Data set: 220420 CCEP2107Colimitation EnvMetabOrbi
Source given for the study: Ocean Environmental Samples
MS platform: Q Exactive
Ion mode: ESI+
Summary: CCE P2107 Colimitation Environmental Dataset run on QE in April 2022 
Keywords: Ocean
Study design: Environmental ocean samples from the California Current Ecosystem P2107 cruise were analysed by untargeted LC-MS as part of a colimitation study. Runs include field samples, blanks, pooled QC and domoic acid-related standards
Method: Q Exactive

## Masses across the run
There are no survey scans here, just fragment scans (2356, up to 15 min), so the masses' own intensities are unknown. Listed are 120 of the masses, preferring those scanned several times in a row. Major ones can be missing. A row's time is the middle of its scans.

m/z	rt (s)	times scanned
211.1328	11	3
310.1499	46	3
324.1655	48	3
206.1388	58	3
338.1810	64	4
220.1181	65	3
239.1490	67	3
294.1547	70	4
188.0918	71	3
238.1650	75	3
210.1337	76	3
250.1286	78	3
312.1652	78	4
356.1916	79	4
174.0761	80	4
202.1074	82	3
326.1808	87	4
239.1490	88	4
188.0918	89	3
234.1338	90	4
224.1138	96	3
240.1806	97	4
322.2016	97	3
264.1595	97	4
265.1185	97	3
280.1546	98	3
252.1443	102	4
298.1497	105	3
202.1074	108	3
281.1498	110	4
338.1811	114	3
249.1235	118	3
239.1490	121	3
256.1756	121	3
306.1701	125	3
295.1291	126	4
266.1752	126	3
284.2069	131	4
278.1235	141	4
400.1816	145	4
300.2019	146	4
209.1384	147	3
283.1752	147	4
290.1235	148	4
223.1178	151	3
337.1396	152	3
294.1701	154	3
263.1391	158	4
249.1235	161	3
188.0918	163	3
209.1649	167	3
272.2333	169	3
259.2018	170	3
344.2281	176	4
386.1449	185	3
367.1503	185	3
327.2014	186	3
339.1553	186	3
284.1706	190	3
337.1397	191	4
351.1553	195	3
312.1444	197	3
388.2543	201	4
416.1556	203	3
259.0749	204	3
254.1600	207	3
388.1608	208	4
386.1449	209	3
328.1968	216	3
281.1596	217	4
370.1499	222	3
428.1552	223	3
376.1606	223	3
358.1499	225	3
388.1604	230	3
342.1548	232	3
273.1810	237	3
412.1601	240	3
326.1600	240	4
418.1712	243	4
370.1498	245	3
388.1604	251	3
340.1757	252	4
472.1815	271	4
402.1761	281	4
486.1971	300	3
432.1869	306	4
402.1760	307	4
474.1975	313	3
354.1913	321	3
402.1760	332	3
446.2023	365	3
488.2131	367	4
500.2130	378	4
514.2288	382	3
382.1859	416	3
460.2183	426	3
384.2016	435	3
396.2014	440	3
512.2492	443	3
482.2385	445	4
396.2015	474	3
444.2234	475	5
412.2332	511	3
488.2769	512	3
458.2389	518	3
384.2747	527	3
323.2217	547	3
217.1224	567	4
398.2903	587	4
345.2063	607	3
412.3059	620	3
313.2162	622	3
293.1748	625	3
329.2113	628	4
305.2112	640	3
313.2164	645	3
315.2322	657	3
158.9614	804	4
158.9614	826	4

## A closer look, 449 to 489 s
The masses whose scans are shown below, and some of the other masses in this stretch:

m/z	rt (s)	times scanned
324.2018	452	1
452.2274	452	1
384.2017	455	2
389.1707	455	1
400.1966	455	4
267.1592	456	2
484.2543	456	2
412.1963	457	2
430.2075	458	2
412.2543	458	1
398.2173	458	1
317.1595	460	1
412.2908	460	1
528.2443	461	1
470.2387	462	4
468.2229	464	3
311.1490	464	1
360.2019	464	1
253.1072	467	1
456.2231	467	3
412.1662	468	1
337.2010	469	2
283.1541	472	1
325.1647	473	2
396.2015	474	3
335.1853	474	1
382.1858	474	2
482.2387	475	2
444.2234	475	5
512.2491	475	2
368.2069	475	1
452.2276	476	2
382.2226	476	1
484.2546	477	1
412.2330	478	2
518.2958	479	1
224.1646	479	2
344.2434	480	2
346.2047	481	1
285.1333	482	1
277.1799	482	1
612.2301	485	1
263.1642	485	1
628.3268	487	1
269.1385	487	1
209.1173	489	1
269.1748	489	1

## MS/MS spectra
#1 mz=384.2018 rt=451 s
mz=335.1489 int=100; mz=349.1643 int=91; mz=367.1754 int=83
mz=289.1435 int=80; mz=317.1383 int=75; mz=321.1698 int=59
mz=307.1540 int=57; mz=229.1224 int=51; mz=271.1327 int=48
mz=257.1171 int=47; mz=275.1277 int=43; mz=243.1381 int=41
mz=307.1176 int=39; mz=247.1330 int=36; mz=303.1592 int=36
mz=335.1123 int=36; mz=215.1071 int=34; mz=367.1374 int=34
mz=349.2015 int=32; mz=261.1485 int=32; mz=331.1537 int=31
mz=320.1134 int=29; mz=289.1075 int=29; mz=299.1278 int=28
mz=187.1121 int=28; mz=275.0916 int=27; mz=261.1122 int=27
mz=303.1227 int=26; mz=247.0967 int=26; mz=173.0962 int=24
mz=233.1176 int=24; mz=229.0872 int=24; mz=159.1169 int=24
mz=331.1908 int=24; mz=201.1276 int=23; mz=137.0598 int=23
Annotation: C19H30NO7+; most likely C19H26O7 as [M+NH4]+. No structure assigned.
Peak formulas, by exact mass:
367.1754 C19H27O7+ (NH3 lost)
349.1643 C19H25O6+ (H2O + NH3 lost)
335.1489 C18H23O6+
331.1537 C19H23O5+ (2 H2O + NH3 lost)
321.1698 C18H25O5+ (CH5NO2 lost)
317.1383 C18H21O5+
307.1540 C17H23O5+ (C2H7NO2 lost)
307.1176 C16H19O6+
303.1592 C18H23O4+
303.1227 C17H19O5+
299.1278 C18H19O4+
289.1435 C17H21O4+
289.1075 C16H17O5+
275.1277 C16H19O4+
271.1327 C17H19O3+
261.1485 C16H21O3+
257.1171 C16H17O3+
247.1330 C15H19O3+
243.1381 C16H19O2+
233.1176 C14H17O3+
201.1276 C14H17O+
187.1121 C13H15O+
173.0962 C12H13O+
159.1169 C12H15+
137.0598 C8H9O2+

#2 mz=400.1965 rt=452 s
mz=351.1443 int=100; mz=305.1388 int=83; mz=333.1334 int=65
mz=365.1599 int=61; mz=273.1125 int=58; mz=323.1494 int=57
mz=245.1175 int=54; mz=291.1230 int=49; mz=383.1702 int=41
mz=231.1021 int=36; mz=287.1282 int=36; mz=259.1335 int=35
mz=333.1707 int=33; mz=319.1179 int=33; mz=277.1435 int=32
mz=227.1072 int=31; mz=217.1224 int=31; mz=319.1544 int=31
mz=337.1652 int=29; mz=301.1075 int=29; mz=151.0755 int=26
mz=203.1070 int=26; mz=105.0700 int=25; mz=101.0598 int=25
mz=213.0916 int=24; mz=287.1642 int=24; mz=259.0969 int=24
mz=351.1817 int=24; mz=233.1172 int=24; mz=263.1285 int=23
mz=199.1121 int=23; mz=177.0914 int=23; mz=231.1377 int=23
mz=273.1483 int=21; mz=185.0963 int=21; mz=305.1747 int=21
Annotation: C19H30NO8+; most likely C19H26O8 as [M+NH4]+. No structure assigned.
Peak formulas, by exact mass:
383.1702 C19H27O8+ (NH3 lost)
365.1599 C19H25O7+ (H2O + NH3 lost)
351.1443 C18H23O7+
337.1652 C18H25O6+ (CH5NO2 lost)
333.1334 C18H21O6+
323.1494 C17H23O6+ (C2H7NO2 lost)
319.1544 C18H23O5+
319.1179 C17H19O6+
305.1747 C18H25O4+ (CH5NO4 lost)
305.1388 C17H21O5+
301.1075 C17H17O5+
291.1230 C16H19O5+
287.1642 C18H23O3+
287.1282 C17H19O4+
277.1435 C16H21O4+
273.1483 C17H21O3+
273.1125 C16H17O4+
263.1285 C15H19O4+
259.1335 C16H19O3+
233.1172 C14H17O3+
231.1377 C15H19O2+
217.1224 C14H17O2+
213.0916 C14H13O2+
203.1070 C13H15O2+
199.1121 C14H15O+
185.0963 C13H13O+
177.0914 C11H13O2+
151.0755 C9H11O2+
105.0700 C8H9+
101.0598 C5H9O2+

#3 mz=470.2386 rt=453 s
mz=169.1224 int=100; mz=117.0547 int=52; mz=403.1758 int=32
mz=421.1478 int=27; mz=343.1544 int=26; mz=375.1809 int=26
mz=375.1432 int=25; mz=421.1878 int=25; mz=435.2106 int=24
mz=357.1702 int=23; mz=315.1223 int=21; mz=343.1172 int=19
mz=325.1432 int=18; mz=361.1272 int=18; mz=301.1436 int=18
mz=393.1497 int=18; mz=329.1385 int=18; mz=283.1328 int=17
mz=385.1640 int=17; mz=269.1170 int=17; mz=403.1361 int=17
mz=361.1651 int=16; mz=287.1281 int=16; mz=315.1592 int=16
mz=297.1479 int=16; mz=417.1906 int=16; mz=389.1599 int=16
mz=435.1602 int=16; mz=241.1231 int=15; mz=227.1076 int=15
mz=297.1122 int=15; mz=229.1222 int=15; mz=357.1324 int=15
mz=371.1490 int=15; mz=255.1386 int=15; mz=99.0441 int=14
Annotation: C23H36NO9+; most likely C23H32O9 as [M+NH4]+. No structure assigned.
Peak formulas, by exact mass:
417.1906 C23H29O7+ (2 H2O + NH3 lost)
403.1758 C22H27O7+
389.1599 C21H25O7+
385.1640 C22H25O6+
375.1809 C21H27O6+
375.1432 C20H23O7+
371.1490 C21H23O6+
361.1651 C20H25O6+
357.1702 C21H25O5+
343.1544 C20H23O5+
325.1432 C20H21O4+
255.1386 C17H19O2+
241.1231 C16H17O2+
229.1222 C15H17O2+
227.1076 C15H15O2+
169.1224 C10H17O2+
117.0547 C5H9O3+
99.0441 C5H7O2+

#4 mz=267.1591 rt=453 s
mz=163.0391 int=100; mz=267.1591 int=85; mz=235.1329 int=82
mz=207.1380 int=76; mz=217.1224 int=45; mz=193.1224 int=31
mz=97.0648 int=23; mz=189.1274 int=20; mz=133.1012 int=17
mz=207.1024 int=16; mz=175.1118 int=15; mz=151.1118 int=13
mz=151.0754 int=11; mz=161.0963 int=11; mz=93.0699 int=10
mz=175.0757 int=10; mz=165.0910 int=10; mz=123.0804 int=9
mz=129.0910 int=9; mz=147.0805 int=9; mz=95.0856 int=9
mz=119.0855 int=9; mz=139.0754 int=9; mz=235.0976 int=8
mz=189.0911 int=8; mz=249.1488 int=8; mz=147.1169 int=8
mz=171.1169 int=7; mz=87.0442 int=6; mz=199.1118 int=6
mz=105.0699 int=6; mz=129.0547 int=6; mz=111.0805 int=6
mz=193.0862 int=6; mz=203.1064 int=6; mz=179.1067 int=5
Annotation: Composition C15H23O4+; not identified further.
Peak formulas, by exact mass:
267.1591 C15H23O4+ (precursor)
249.1488 C15H21O3+ (H2O lost)
235.1329 C14H19O3+ (CH4O lost)
217.1224 C14H17O2+
207.1380 C13H19O2+ (C2H4O2 lost)
207.1024 C12H15O3+ (C3H8O lost)
203.1064 C13H15O2+
199.1118 C14H15O+
193.1224 C12H17O2+ (C3H6O2 lost)
193.0862 C11H13O3+ (C4H10O lost)
189.1274 C13H17O+ (C2H6O3 lost)
189.0911 C12H13O2+
179.1067 C11H15O2+ (C4H8O2 lost)
175.1118 C12H15O+ (C3H8O3 lost)
171.1169 C13H15+
165.0910 C10H13O2+
161.0963 C11H13O+
151.1118 C10H15O+
151.0754 C9H11O2+
147.1169 C11H15+
147.0805 C10H11O+
139.0754 C8H11O2+
133.1012 C10H13+
129.0910 C7H13O2+
129.0547 C6H9O3+
123.0804 C8H11O+
119.0855 C9H11+
111.0805 C7H11O+
105.0699 C8H9+
97.0648 C6H9O+
95.0856 C7H11+
93.0699 C7H9+
87.0442 C4H7O2+

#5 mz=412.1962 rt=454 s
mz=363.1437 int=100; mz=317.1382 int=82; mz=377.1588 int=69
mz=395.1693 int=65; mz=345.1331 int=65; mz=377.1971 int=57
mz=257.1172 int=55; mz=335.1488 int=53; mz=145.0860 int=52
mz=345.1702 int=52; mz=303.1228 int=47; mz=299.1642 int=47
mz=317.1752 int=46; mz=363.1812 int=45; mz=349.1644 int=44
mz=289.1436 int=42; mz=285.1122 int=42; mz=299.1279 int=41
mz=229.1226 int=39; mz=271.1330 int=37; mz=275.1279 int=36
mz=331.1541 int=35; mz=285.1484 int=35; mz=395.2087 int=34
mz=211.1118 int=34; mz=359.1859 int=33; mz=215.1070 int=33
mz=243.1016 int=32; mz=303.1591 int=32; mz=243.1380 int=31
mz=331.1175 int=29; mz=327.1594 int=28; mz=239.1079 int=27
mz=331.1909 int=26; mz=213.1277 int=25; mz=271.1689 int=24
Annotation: C20H30NO8+; most likely C20H26O8 as [M+NH4]+. No structure assigned.
Peak formulas, by exact mass:
395.1693 C20H27O8+ (NH3 lost)
377.1588 C20H25O7+ (H2O + NH3 lost)
363.1437 C19H23O7+
349.1644 C19H25O6+ (CH5NO2 lost)
345.1331 C19H21O6+
335.1488 C18H23O6+ (C2H7NO2 lost)
331.1541 C19H23O5+
331.1175 C18H19O6+
317.1752 C19H25O4+ (CH5NO4 lost)
317.1382 C18H21O5+
303.1591 C18H23O4+
303.1228 C17H19O5+
299.1642 C19H23O3+
299.1279 C18H19O4+
289.1436 C17H21O4+
285.1484 C18H21O3+
285.1122 C17H17O4+
275.1279 C16H19O4+
271.1689 C18H23O2+
271.1330 C17H19O3+
243.1380 C16H19O2+
229.1226 C15H17O2+
215.1070 C14H15O2+
213.1277 C15H17O+
211.1118 C15H15O+
145.0860 C7H13O3+

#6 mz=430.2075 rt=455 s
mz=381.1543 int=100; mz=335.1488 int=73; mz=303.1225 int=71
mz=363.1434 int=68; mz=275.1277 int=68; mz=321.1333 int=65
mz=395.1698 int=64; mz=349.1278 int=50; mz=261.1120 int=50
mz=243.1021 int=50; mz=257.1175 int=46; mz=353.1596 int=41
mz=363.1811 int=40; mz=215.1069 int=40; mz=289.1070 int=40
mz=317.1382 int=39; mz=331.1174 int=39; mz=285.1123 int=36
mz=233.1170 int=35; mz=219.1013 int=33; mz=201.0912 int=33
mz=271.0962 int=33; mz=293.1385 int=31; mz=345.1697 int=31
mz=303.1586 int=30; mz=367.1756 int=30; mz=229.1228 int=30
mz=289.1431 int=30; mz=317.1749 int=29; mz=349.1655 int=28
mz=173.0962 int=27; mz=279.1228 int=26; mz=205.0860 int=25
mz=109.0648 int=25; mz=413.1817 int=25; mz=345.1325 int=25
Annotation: C20H32NO9+; most likely C20H28O9 as [M+NH4]+. No structure assigned.
Peak formulas, by exact mass:
413.1817 C20H29O9+ (NH3 lost)
395.1698 C20H27O8+ (H2O + NH3 lost)
381.1543 C19H25O8+
367.1756 C19H27O7+ (CH5NO2 lost)
363.1434 C19H23O7+
353.1596 C18H25O7+ (C2H7NO2 lost)
349.1655 C19H25O6+
349.1278 C18H21O7+
345.1325 C19H21O6+
335.1488 C18H23O6+
331.1174 C18H19O6+
321.1333 C17H21O6+
317.1749 C19H25O4+
317.1382 C18H21O5+
303.1586 C18H23O4+
303.1225 C17H19O5+
293.1385 C16H21O5+
289.1431 C17H21O4+
285.1123 C17H17O4+
279.1228 C15H19O5+
233.1170 C14H17O3+
229.1228 C15H17O2+
219.1013 C13H15O3+
215.1069 C14H15O2+
205.0860 C12H13O3+
201.0912 C13H13O2+
173.0962 C12H13O+
109.0648 C7H9O+

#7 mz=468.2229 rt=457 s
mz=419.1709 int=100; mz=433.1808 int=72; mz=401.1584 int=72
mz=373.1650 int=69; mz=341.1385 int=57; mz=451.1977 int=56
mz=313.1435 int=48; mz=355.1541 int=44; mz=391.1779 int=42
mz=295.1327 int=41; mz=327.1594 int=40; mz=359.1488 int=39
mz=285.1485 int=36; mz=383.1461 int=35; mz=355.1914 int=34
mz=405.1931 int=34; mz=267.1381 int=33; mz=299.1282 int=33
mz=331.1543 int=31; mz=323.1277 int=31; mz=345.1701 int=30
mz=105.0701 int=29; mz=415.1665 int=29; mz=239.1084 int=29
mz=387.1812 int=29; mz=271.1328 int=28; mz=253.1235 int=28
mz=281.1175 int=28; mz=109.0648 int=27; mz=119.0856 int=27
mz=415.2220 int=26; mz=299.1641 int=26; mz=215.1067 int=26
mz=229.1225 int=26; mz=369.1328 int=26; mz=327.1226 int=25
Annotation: C23H34NO9+; most likely C23H30O9 as [M+NH4]+. No structure assigned.
Peak formulas, by exact mass:
451.1977 C23H31O9+ (NH3 lost)
419.1709 C22H27O8+
387.1812 C22H27O6+
373.1650 C21H25O6+
369.1328 C21H21O6+
359.1488 C20H23O6+
355.1914 C22H27O4+
355.1541 C21H23O5+
345.1701 C20H25O5+
341.1385 C20H21O5+
331.1543 C19H23O5+
327.1594 C20H23O4+
323.1277 C20H19O4+
299.1641 C19H23O3+
285.1485 C18H21O3+
271.1328 C17H19O3+
253.1235 C17H17O2+
229.1225 C15H17O2+
215.1067 C14H15O2+
119.0856 C9H11+
109.0648 C7H9O+
105.0701 C8H9+

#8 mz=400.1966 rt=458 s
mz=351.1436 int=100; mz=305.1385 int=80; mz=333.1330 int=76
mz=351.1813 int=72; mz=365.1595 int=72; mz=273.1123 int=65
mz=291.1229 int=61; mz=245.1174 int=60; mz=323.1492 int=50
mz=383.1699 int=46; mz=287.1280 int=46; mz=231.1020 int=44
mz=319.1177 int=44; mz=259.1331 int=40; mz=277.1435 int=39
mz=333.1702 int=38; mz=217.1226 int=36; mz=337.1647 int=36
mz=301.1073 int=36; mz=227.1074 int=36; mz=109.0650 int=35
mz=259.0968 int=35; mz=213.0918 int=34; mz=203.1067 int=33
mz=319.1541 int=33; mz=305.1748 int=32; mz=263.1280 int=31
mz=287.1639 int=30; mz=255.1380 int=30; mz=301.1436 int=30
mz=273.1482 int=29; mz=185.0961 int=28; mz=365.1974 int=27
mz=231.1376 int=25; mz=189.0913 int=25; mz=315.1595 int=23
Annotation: C19H30NO8+; most likely C19H26O8 as [M+NH4]+. No structure assigned.
Peak formulas, by exact mass:
383.1699 C19H27O8+ (NH3 lost)
365.1595 C19H25O7+ (H2O + NH3 lost)
351.1436 C18H23O7+
337.1647 C18H25O6+ (CH5NO2 lost)
333.1330 C18H21O6+
323.1492 C17H23O6+ (C2H7NO2 lost)
319.1541 C18H23O5+
319.1177 C17H19O6+
305.1748 C18H25O4+ (CH5NO4 lost)
305.1385 C17H21O5+
301.1436 C18H21O4+
301.1073 C17H17O5+
291.1229 C16H19O5+
287.1639 C18H23O3+
287.1280 C17H19O4+
277.1435 C16H21O4+
273.1482 C17H21O3+
273.1123 C16H17O4+
263.1280 C15H19O4+
259.1331 C16H19O3+
255.1380 C17H19O2+
231.1376 C15H19O2+
217.1226 C14H17O2+
213.0918 C14H13O2+
203.1067 C13H15O2+
189.0913 C12H13O2+
185.0961 C13H13O+
109.0650 C7H9O+

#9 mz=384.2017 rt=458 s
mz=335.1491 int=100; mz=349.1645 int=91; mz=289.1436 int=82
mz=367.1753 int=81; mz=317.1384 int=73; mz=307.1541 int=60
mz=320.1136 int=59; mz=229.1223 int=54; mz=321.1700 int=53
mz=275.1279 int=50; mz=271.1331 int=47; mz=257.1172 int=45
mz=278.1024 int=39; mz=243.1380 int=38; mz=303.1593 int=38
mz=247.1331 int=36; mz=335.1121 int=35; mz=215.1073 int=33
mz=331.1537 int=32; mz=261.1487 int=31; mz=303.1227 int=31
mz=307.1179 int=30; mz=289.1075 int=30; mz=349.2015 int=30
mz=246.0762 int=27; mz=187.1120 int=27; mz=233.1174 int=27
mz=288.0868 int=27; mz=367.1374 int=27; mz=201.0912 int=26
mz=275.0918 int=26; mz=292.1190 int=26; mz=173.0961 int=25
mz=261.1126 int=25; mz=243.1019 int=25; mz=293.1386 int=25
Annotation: C19H30NO7+; most likely C19H26O7 as [M+NH4]+. No structure assigned.
Peak formulas, by exact mass:
367.1753 C19H27O7+ (NH3 lost)
349.1645 C19H25O6+ (H2O + NH3 lost)
335.1491 C18H23O6+
331.1537 C19H23O5+ (2 H2O + NH3 lost)
321.1700 C18H25O5+ (CH5NO2 lost)
317.1384 C18H21O5+
307.1541 C17H23O5+ (C2H7NO2 lost)
307.1179 C16H19O6+
303.1593 C18H23O4+
303.1227 C17H19O5+
293.1386 C16H21O5+ (C3H9NO2 lost)
289.1436 C17H21O4+
289.1075 C16H17O5+
275.1279 C16H19O4+
271.1331 C17H19O3+
261.1487 C16H21O3+
257.1172 C16H17O3+
247.1331 C15H19O3+
243.1380 C16H19O2+
233.1174 C14H17O3+
201.0912 C13H13O2+
187.1120 C13H15O+
173.0961 C12H13O+

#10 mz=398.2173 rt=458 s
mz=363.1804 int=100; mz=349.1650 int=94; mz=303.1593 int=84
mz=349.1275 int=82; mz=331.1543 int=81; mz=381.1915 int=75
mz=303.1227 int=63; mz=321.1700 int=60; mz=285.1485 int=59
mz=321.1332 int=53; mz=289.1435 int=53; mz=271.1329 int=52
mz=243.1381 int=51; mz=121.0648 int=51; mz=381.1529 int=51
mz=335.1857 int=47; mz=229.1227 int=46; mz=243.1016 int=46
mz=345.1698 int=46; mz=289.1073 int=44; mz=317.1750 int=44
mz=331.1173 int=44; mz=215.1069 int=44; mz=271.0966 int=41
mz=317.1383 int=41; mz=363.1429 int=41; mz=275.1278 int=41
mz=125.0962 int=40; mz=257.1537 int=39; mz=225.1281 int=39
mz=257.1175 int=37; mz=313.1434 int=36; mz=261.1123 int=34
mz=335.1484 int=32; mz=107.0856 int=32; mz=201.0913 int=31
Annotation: C20H32NO7+; most likely C20H28O7 as [M+NH4]+. No structure assigned.
Peak formulas, by exact mass:
381.1915 C20H29O7+ (NH3 lost)
363.1804 C20H27O6+ (H2O + NH3 lost)
349.1650 C19H25O6+
345.1698 C20H25O5+ (2 H2O + NH3 lost)
335.1857 C19H27O5+ (CH5NO2 lost)
335.1484 C18H23O6+
331.1543 C19H23O5+
321.1700 C18H25O5+ (C2H7NO2 lost)
321.1332 C17H21O6+
317.1750 C19H25O4+
317.1383 C18H21O5+
313.1434 C19H21O4+
303.1593 C18H23O4+
303.1227 C17H19O5+
289.1435 C17H21O4+
285.1485 C18H21O3+
271.1329 C17H19O3+
257.1537 C17H21O2+
215.1069 C14H15O2+
201.0913 C13H13O2+
125.0962 C8H13O+
121.0648 C8H9O+
107.0856 C8H11+

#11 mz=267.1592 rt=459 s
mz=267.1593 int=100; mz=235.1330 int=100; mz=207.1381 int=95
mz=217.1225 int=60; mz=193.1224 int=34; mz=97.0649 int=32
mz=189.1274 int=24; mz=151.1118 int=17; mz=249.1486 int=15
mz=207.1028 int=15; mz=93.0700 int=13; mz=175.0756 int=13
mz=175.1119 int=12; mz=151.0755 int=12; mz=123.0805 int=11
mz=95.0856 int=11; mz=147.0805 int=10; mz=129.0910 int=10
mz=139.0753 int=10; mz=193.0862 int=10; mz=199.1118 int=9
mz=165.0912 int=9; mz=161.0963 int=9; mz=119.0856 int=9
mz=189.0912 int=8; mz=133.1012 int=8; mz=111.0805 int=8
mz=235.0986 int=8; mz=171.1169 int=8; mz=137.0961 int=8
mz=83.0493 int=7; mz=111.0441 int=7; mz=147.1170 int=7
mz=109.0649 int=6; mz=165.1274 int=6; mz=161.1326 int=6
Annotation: Composition C15H23O4+; not identified further.
Peak formulas, by exact mass:
267.1593 C15H23O4+ (precursor)
249.1486 C15H21O3+ (H2O lost)
235.1330 C14H19O3+ (CH4O lost)
217.1225 C14H17O2+
207.1381 C13H19O2+ (C2H4O2 lost)
199.1118 C14H15O+
193.1224 C12H17O2+ (C3H6O2 lost)
193.0862 C11H13O3+ (C4H10O lost)
189.1274 C13H17O+ (C2H6O3 lost)
189.0912 C12H13O2+
175.1119 C12H15O+ (C3H8O3 lost)
171.1169 C13H15+
165.1274 C11H17O+
165.0912 C10H13O2+
161.1326 C12H17+
161.0963 C11H13O+
151.1118 C10H15O+
151.0755 C9H11O2+
147.1170 C11H15+
147.0805 C10H11O+
139.0753 C8H11O2+
137.0961 C9H13O+
133.1012 C10H13+
129.0910 C7H13O2+
123.0805 C8H11O+
119.0856 C9H11+
111.0805 C7H11O+
111.0441 C6H7O2+
109.0649 C7H9O+
97.0649 C6H9O+
95.0856 C7H11+
93.0700 C7H9+
83.0493 C5H7O+

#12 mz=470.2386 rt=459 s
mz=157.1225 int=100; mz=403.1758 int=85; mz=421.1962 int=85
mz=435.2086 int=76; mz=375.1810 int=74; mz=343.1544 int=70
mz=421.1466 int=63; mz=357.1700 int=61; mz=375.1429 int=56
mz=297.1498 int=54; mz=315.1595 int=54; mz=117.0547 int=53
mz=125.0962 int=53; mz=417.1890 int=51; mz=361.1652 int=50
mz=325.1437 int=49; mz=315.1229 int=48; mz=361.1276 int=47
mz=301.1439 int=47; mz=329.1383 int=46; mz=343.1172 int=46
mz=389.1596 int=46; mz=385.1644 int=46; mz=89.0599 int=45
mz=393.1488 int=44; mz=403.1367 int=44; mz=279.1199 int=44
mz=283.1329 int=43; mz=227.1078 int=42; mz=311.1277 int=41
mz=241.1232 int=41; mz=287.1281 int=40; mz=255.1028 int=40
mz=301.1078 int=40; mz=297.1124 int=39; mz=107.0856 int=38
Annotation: C23H36NO9+; most likely C23H32O9 as [M+NH4]+. No structure assigned.
Peak formulas, by exact mass:
403.1758 C22H27O7+
389.1596 C21H25O7+
385.1644 C22H25O6+
375.1810 C21H27O6+
361.1652 C20H25O6+
357.1700 C21H25O5+
343.1544 C20H23O5+
325.1437 C20H21O4+
255.1028 C16H15O3+
241.1232 C16H17O2+
227.1078 C15H15O2+
157.1225 C9H17O2+
125.0962 C8H13O+
117.0547 C5H9O3+
107.0856 C8H11+
89.0599 C4H9O2+

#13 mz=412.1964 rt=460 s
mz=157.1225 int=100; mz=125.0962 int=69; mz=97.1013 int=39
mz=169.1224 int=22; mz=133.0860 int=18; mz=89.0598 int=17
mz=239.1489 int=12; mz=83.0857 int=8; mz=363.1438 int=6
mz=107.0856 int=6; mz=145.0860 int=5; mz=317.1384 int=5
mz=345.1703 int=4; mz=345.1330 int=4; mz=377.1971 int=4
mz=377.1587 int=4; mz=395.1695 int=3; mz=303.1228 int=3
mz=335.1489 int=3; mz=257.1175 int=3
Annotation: C20H30NO8+; most likely C20H26O8 as [M+NH4]+. No structure assigned.
Peak formulas, by exact mass:
363.1438 C19H23O7+
317.1384 C18H21O5+
239.1489 C10H23O6+
169.1224 C10H17O2+
157.1225 C9H17O2+
145.0860 C7H13O3+
133.0860 C6H13O3+
125.0962 C8H13O+
107.0856 C8H11+
97.1013 C7H13+
89.0598 C4H9O2+
83.0857 C6H11+

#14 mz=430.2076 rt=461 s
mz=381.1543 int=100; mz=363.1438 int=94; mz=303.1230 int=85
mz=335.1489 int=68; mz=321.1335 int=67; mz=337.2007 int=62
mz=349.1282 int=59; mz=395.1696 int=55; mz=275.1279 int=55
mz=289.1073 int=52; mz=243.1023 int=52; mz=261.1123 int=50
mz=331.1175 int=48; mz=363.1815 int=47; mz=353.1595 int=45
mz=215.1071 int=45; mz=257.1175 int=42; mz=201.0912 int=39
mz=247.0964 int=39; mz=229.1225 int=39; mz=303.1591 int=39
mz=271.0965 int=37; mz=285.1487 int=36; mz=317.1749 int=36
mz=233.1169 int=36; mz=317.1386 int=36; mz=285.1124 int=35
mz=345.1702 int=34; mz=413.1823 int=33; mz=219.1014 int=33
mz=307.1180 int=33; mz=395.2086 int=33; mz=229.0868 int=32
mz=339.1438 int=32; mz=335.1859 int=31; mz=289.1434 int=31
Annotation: C20H32NO9+; most likely C20H28O9 as [M+NH4]+. No structure assigned.
Peak formulas, by exact mass:
395.1696 C20H27O8+ (H2O + NH3 lost)
381.1543 C19H25O8+
363.1438 C19H23O7+
353.1595 C18H25O7+ (C2H7NO2 lost)
349.1282 C18H21O7+
339.1438 C17H23O7+ (C3H9NO2 lost)
337.2007 C19H29O5+ (CH3NO4 lost)
335.1859 C19H27O5+ (CH5NO4 lost)
335.1489 C18H23O6+
331.1175 C18H19O6+
321.1335 C17H21O6+
317.1749 C19H25O4+
317.1386 C18H21O5+
303.1591 C18H23O4+
303.1230 C17H19O5+
289.1434 C17H21O4+
285.1487 C18H21O3+
285.1124 C17H17O4+
233.1169 C14H17O3+
229.1225 C15H17O2+
229.0868 C14H13O3+
219.1014 C13H15O3+
215.1071 C14H15O2+
201.0912 C13H13O2+

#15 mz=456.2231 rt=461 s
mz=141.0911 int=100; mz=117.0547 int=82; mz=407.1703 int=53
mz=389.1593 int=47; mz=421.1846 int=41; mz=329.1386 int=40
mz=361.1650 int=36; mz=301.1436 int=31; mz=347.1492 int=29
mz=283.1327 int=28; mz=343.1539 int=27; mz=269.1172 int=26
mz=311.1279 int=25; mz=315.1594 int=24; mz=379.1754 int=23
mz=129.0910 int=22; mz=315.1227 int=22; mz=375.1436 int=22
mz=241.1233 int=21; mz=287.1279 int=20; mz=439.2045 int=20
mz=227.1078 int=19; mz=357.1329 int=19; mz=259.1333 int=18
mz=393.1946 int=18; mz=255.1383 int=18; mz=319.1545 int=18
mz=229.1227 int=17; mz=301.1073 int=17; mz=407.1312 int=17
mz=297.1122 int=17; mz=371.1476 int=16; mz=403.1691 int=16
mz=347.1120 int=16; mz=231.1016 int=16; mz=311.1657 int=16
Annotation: C22H34NO9+; most likely C22H30O9 as [M+NH4]+. No structure assigned.
Peak formulas, by exact mass:
407.1703 C21H27O8+
389.1593 C21H25O7+
379.1754 C20H27O7+ (C2H7NO2 lost)
375.1436 C20H23O7+
361.1650 C20H25O6+
357.1329 C20H21O6+
347.1492 C19H23O6+
343.1539 C20H23O5+
329.1386 C19H21O5+
319.1545 C18H23O5+
315.1594 C19H23O4+
311.1279 C19H19O4+
259.1333 C16H19O3+
241.1233 C16H17O2+
231.1016 C14H15O3+
229.1227 C15H17O2+
141.0911 C8H13O2+
129.0910 C7H13O2+
117.0547 C5H9O3+

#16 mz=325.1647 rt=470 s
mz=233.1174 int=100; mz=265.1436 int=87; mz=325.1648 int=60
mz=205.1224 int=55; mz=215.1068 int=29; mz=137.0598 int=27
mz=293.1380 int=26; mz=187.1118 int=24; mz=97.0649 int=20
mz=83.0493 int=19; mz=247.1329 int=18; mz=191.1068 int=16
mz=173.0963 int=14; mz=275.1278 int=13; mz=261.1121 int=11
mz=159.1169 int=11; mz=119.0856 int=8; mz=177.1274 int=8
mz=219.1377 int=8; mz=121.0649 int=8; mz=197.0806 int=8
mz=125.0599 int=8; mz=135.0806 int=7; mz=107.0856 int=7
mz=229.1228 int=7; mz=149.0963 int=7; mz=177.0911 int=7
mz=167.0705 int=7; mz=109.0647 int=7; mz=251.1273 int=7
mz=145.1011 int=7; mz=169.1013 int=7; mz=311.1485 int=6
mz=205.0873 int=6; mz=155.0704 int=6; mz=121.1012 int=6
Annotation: C17H25O6+; most likely C17H24O6 as [M+H]+. No structure assigned.
Peak formulas, by exact mass:
325.1648 C17H25O6+ (precursor)
311.1485 C16H23O6+ (CH2 lost)
293.1380 C16H21O5+ (CH4O lost)
275.1278 C16H19O4+
265.1436 C15H21O4+ (C2H4O2 lost)
261.1121 C15H17O4+
251.1273 C14H19O4+ (C3H6O2 lost)
247.1329 C15H19O3+ (C2H6O3 lost)
233.1174 C14H17O3+ (C3H8O3 lost)
229.1228 C15H17O2+
219.1377 C14H19O2+
215.1068 C14H15O2+
205.1224 C13H17O2+
197.0806 C10H13O4+
191.1068 C12H15O2+
187.1118 C13H15O+
177.1274 C12H17O+
177.0911 C11H13O2+
173.0963 C12H13O+
169.1013 C13H13+
167.0705 C9H11O3+
159.1169 C12H15+
155.0704 C8H11O3+
149.0963 C10H13O+
145.1011 C11H13+
137.0598 C8H9O2+
135.0806 C9H11O+
125.0599 C7H9O2+
121.1012 C9H13+
121.0649 C8H9O+
119.0856 C9H11+
109.0647 C7H9O+
107.0856 C8H11+
97.0649 C6H9O+
83.0493 C5H7O+

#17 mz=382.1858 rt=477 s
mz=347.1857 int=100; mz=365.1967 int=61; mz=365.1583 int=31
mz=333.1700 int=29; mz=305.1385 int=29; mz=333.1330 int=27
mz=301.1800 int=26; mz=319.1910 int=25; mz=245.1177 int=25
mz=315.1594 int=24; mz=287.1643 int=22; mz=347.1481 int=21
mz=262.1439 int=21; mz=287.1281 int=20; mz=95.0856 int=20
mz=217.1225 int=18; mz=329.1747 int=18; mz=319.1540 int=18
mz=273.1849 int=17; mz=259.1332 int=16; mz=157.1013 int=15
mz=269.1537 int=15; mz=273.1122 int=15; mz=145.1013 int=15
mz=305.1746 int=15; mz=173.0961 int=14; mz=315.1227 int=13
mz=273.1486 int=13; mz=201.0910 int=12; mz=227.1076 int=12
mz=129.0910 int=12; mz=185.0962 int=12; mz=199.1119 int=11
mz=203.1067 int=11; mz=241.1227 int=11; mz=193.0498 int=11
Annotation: Ion formula probably C19H28NO7+.
Peak formulas, by exact mass:
333.1330 C18H21O6+
319.1540 C18H23O5+ (CH5NO2 lost)
315.1227 C18H19O5+
305.1746 C18H25O4+ (CH3NO3 lost)
305.1385 C17H21O5+ (C2H7NO2 lost)
287.1643 C18H23O3+ (CH5NO4 lost)
287.1281 C17H19O4+
273.1849 C18H25O2+
273.1486 C17H21O3+
273.1122 C16H17O4+
269.1537 C18H21O2+
262.1439 C15H20NO3+
259.1332 C16H19O3+
245.1177 C15H17O3+
241.1227 C16H17O2+
217.1225 C14H17O2+
203.1067 C13H15O2+
201.0910 C13H13O2+
199.1119 C14H15O+
193.0498 C10H9O4+
185.0962 C13H13O+
173.0961 C12H13O+
157.1013 C12H13+
145.1013 C11H13+
129.0910 C7H13O2+
95.0856 C7H11+

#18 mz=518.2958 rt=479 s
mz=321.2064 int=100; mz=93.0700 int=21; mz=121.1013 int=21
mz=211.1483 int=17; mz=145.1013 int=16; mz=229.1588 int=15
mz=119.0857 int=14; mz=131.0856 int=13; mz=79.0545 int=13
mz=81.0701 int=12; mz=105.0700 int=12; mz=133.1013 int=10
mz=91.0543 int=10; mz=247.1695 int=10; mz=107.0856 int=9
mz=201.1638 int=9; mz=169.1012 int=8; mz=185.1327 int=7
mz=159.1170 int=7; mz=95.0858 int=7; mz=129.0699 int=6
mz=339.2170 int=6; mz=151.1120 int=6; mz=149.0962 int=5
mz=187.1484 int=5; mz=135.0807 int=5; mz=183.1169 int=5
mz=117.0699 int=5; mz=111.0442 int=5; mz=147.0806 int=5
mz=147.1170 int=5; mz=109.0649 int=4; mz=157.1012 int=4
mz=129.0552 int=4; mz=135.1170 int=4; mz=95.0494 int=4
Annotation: C25H44NO10+; most likely C25H40O10 as [M+NH4]+. No structure assigned.
Peak formulas, by exact mass:
339.2170 C19H31O5+
321.2064 C19H29O4+
247.1695 C16H23O2+
229.1588 C16H21O+
211.1483 C16H19+
201.1638 C15H21+
187.1484 C14H19+
185.1327 C14H17+
183.1169 C14H15+
169.1012 C13H13+
159.1170 C12H15+
157.1012 C12H13+
151.1120 C10H15O+
149.0962 C10H13O+
147.1170 C11H15+
147.0806 C10H11O+
145.1013 C11H13+
135.1170 C10H15+
135.0807 C9H11O+
133.1013 C10H13+
131.0856 C10H11+
129.0699 C10H9+
129.0552 C6H9O3+
121.1013 C9H13+
119.0857 C9H11+
117.0699 C9H9+
111.0442 C6H7O2+
109.0649 C7H9O+
107.0856 C8H11+
105.0700 C8H9+
95.0858 C7H11+
95.0494 C6H7O+
93.0700 C7H9+
91.0543 C7H7+
81.0701 C6H9+
79.0545 C6H7+

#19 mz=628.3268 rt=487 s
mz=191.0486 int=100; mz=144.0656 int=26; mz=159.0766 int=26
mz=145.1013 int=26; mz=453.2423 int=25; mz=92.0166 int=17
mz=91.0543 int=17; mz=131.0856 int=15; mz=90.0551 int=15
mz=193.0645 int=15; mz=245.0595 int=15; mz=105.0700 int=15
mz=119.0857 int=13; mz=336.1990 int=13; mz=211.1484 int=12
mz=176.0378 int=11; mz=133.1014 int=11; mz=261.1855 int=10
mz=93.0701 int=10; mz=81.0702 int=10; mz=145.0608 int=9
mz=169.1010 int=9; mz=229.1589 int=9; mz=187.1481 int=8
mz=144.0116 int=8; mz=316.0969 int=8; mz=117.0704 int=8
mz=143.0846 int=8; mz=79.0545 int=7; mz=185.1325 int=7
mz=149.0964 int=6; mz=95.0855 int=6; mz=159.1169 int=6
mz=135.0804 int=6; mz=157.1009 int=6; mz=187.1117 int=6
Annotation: Ranked ion formulas (unconfirmed): C30H50N3O9S+ 0.70. Assuming C30H50N3O9S+: assigned ions: 453.2423 C23H37N2O5S+, 336.1990 C19H30NO2S+, 261.1855 C17H25O2+, 229.1589 C16H21O+, 211.1484 C16H19+, 187.1481 C14H19+, 187.1117 C13H15O+, 185.1325 C14H17+, 176.0378 C6H10NO3S+, 169.1010 C13H13+, 159.1169 C12H15+, 159.0766 C6H11N2O3+, 157.1009 C12H13+, 149.0964 C10H13O+, 145.1013 C11H13+, 145.0608 C5H9N2O3+, 144.0656 C6H10NO3+, 144.0116 C5H6NO2S+, 135.0804 C9H11O+, 133.1014 C10H13+, 131.0856 C10H11+, 119.0857 C9H11+, 117.0704 C9H9+, 105.0700 C8H9+, 95.0855 C7H11+, 93.0701 C7H9+, 92.0166 C2H6NOS+, 91.0543 C7H7+, 90.0551 C3H8NO2+, 81.0702 C6H9+, 79.0545 C6H7+.

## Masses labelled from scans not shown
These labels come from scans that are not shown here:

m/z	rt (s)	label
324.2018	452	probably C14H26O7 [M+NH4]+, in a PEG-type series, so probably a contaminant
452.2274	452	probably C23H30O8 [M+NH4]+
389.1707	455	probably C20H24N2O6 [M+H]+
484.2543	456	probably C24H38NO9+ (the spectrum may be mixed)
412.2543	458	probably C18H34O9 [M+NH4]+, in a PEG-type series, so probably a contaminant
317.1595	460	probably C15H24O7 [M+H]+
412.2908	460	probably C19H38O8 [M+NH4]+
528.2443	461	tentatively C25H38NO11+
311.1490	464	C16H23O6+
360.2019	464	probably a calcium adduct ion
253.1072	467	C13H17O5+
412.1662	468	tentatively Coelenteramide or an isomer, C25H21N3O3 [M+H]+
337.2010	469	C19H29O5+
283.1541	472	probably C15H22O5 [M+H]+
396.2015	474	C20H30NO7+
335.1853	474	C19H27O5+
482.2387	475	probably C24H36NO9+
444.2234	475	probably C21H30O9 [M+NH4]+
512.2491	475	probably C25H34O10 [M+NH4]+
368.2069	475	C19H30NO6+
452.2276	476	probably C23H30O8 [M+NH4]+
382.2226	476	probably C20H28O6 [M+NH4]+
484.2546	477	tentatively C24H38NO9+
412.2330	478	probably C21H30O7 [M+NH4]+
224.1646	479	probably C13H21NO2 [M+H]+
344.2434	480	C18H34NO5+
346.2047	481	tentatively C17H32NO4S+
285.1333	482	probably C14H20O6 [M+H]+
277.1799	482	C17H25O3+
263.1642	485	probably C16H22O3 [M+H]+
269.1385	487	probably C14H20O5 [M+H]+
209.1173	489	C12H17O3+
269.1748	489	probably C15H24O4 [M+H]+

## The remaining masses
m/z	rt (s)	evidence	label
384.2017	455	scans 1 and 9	probably C19H26O7 [M+NH4]+
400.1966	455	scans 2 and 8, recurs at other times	probably C19H26O8 [M+NH4]+ (perhaps background, or a peak's tail)
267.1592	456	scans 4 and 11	C15H23O4+
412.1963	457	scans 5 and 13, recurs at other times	probably C20H26O8 [M+NH4]+ (perhaps background, or a peak's tail)
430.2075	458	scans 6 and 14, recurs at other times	probably C20H28O9 [M+NH4]+ (perhaps background, or a peak's tail)
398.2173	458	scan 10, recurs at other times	probably C20H28O7 [M+NH4]+ (perhaps background, or a peak's tail)
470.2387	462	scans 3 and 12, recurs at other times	probably C23H32O9 [M+NH4]+ (perhaps background, or a peak's tail)
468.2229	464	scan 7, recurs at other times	probably C23H30O9 [M+NH4]+ (perhaps background, or a peak's tail)
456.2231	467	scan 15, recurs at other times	probably C22H30O9 [M+NH4]+ (perhaps background, or a peak's tail)
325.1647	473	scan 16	probably C17H24O6 [M+H]+
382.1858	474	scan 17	tentatively C19H28NO7+
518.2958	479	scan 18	probably C25H40O10 [M+NH4]+
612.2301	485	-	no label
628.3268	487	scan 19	no label